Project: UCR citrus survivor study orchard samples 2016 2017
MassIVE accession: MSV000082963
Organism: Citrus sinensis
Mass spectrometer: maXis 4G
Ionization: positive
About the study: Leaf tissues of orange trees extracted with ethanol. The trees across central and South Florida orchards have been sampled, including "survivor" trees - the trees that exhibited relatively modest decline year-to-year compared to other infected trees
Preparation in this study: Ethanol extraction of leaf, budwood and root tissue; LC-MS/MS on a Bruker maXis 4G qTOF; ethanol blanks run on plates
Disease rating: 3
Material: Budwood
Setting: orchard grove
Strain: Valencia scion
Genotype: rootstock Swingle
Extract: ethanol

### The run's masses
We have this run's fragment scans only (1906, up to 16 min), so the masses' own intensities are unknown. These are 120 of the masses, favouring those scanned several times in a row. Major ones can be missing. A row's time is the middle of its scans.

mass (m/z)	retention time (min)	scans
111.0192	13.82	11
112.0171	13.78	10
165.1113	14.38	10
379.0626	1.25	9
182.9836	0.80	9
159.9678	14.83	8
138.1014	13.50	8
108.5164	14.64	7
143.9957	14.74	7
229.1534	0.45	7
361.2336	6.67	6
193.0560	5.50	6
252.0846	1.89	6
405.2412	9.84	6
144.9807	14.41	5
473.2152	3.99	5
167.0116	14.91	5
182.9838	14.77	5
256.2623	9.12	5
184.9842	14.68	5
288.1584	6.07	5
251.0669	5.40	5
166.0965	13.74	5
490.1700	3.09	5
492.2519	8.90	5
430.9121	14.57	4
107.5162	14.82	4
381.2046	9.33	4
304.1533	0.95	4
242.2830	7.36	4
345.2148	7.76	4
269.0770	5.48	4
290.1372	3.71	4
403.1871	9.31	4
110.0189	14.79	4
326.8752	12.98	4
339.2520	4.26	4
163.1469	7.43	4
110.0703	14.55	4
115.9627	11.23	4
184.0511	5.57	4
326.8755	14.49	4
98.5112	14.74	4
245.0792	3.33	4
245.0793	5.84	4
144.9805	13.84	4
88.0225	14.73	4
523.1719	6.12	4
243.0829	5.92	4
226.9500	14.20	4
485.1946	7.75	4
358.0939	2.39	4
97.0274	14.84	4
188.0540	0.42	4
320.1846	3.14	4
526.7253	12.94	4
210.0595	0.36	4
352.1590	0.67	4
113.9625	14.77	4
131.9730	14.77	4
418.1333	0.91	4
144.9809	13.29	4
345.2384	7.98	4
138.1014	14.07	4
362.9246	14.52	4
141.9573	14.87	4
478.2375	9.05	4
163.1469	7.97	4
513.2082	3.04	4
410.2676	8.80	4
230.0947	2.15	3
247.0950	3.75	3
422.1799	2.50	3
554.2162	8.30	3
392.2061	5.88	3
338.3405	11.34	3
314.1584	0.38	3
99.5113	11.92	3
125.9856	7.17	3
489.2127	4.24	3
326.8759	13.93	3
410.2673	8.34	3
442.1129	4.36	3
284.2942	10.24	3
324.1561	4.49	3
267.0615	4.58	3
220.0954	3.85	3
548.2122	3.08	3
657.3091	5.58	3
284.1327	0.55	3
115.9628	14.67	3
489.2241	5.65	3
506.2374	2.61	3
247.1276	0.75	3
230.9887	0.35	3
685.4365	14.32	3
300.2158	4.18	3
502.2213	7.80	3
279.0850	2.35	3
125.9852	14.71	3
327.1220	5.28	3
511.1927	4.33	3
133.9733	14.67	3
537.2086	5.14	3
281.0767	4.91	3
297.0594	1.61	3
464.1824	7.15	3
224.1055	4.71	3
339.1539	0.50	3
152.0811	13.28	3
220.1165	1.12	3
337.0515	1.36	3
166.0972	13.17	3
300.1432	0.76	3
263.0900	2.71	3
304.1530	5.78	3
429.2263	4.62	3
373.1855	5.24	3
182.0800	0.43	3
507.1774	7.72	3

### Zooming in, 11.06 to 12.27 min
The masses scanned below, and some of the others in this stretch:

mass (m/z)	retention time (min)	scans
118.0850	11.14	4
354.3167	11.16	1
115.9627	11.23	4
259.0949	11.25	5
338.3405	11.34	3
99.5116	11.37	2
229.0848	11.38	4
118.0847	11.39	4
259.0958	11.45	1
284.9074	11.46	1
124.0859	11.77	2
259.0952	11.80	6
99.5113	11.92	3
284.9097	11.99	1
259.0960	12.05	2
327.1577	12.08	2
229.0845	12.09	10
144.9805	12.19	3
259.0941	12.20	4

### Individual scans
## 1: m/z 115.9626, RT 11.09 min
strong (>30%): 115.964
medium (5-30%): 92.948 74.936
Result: Reads as inorganic or metal-containing ion. This scan alone may not settle the call.

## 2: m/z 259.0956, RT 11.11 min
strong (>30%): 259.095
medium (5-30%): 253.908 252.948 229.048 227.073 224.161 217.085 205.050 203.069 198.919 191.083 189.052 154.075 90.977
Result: Tentative composition C15H15O4+.

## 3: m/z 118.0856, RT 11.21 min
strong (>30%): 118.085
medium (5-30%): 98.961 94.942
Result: Composition C5H12NO2+; not identified further. This scan alone may not settle the call.

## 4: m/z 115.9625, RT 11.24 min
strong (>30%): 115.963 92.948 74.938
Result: Reads as inorganic or metal-containing ion. This scan alone may not settle the call.

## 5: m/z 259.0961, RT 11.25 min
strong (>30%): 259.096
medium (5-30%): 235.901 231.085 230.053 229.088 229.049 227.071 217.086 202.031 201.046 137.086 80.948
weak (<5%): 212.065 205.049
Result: Tentative composition C15H15O4+.

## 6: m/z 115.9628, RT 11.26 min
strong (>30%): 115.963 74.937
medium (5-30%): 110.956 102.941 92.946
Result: Reads as inorganic or metal-containing ion. This scan alone may not settle the call.

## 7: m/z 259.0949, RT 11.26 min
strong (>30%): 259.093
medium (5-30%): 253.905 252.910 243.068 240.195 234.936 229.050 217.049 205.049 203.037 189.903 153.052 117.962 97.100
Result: Composition C15H15O4+; not identified further. This scan alone may not settle the call.

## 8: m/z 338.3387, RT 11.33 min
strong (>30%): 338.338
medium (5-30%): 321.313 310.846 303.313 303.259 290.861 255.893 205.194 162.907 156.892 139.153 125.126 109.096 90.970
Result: Composition C22H44NO+; not identified further. This scan alone may not settle the call.

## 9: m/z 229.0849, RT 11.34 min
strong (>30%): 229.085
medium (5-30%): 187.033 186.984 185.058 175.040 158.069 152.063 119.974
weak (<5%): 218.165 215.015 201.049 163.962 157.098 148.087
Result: Composition C14H13O3+; not identified further. This scan alone may not settle the call.

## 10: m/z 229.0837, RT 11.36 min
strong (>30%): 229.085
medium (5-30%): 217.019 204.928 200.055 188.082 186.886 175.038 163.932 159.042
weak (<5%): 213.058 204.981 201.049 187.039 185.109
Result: Composition C14H13O3+; not identified further. This scan alone may not settle the call.

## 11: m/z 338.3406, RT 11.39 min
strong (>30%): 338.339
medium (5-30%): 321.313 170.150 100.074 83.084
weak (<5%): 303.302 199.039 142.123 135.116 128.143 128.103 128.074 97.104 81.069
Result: A weak lead: FA 22:1 amide, C22H43NO, [M+H]+.
Peak assignments: 338.339 precursor | 321.313 C22H41O+ (loss of NH3) | 303.302 C22H39+ (loss of H2O + NH3) | 142.123 C8H16NO+ | 135.116 C10H15+ | 128.143 C8H18N+ | 100.074 C5H10NO+ | 83.084 C6H11+ | 81.069 C6H9+

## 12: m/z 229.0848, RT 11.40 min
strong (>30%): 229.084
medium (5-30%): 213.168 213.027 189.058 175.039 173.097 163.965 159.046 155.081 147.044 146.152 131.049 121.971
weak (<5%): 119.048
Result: Tentative composition C14H13O3+.

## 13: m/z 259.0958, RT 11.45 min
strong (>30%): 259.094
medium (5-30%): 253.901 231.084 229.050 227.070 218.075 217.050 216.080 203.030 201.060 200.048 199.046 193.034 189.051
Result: Composition C15H15O4+; not identified further. This scan alone may not settle the call.

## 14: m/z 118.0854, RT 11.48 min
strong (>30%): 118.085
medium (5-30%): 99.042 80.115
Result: Tentative composition C5H12NO2+. This scan alone may not settle the call.

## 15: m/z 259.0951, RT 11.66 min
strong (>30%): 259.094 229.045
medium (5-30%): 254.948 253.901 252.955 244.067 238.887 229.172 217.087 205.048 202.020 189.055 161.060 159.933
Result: Composition C15H15O4+; not identified further. This scan alone may not settle the call.

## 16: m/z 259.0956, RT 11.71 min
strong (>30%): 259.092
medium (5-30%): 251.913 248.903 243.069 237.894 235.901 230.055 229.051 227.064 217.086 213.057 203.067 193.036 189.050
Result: Tentative composition C15H15O4+.

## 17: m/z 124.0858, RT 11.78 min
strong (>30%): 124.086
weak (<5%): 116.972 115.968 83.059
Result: Tentative composition C6H10N3+.

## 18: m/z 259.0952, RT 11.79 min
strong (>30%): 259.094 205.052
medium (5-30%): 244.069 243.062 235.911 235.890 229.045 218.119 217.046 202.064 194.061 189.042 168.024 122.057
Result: C15H15O4+; most likely C15H14O4 as [M+H]+. No structure assigned.

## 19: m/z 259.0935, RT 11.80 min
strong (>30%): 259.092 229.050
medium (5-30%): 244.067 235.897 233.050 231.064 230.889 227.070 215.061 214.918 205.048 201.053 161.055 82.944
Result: Tentative composition C13H16NaO4+.

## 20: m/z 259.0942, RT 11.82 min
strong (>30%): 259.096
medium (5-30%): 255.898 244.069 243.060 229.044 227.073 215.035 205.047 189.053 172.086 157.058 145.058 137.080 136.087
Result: Composition C15H15O4+; not identified further. This scan alone may not settle the call.

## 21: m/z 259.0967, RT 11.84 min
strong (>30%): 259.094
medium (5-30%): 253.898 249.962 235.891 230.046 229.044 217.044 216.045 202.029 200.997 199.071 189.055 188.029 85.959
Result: Tentative composition C15H15O4+.

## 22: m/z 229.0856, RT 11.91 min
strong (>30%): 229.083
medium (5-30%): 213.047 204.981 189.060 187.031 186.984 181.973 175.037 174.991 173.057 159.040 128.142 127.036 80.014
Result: Tentative composition C14H13O3+.

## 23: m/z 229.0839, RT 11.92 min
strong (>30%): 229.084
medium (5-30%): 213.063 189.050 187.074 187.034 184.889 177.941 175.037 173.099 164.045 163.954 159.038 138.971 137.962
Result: Composition C14H13O3+; not identified further. This scan alone may not settle the call.

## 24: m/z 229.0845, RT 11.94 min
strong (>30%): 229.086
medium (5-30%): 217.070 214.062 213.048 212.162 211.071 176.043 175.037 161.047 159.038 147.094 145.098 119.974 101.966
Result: Tentative composition C14H13O3+.

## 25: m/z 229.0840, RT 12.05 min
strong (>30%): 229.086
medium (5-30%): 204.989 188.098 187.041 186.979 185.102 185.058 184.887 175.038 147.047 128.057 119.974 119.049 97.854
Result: Composition C14H13O3+; not identified further. This scan alone may not settle the call.

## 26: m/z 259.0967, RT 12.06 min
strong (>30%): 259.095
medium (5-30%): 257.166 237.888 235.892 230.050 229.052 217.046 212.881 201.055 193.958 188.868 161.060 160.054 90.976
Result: Tentative composition C15H15O4+.

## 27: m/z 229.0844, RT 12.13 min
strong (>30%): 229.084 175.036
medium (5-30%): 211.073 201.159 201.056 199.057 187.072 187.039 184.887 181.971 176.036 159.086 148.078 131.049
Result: C14H13O3+; most likely C14H12O3 as [M+H]+. No structure assigned.

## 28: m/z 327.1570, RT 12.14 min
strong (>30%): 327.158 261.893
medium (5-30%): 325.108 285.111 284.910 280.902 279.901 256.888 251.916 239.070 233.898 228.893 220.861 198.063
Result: Tentative composition C20H23O4+. This scan alone may not settle the call. Much of the strong signal is not assigned to this ion.

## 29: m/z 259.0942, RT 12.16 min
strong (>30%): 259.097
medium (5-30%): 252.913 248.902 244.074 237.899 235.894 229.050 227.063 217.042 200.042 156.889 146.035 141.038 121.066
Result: Composition C15H15O4+; not identified further. This scan alone may not settle the call.

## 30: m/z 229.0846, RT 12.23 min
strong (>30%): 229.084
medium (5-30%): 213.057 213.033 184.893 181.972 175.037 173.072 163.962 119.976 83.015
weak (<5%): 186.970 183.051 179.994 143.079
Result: Tentative composition C14H13O3+. This scan alone may not settle the call.

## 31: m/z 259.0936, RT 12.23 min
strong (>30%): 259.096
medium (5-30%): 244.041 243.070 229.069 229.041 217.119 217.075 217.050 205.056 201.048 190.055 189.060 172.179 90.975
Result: No formula scored well. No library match.

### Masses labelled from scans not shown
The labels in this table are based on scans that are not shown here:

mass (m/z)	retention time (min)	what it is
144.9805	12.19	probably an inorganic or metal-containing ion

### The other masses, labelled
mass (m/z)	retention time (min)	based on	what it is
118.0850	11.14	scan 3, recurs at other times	probably C5H12NO2+ (perhaps background, or a peak's tail)
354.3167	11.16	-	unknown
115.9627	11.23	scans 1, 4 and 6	probably an inorganic or metal-containing ion
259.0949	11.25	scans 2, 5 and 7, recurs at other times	tentatively C15H15O4+ (perhaps background, or a peak's tail)
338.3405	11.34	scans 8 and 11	tentatively FA 22:1 amide, C22H43NO [M+H]+, usually a lab contaminant
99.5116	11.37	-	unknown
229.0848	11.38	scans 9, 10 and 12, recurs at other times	probably C14H13O3+ (perhaps background, or a peak's tail)
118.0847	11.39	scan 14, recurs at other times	tentatively C5H12NO2+ (perhaps background, or a peak's tail)
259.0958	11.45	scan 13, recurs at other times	probably C15H15O4+ (perhaps background, or a peak's tail)
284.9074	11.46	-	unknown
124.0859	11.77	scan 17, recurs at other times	tentatively C6H10N3+ (perhaps background, or a peak's tail)
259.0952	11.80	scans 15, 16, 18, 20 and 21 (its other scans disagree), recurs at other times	probably C15H14O4 [M+H]+ (perhaps background, or a peak's tail)
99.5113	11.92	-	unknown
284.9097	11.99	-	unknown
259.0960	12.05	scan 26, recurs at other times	tentatively C15H15O4+ (perhaps background, or a peak's tail)
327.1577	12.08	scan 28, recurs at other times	tentatively C20H23O4+ (the spectrum may be mixed) (perhaps background, or a peak's tail)
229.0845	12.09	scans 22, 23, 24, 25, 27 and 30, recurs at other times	probably C14H12O3 [M+H]+ (perhaps background, or a peak's tail)
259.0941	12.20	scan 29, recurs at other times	probably C15H15O4+ (perhaps background, or a peak's tail)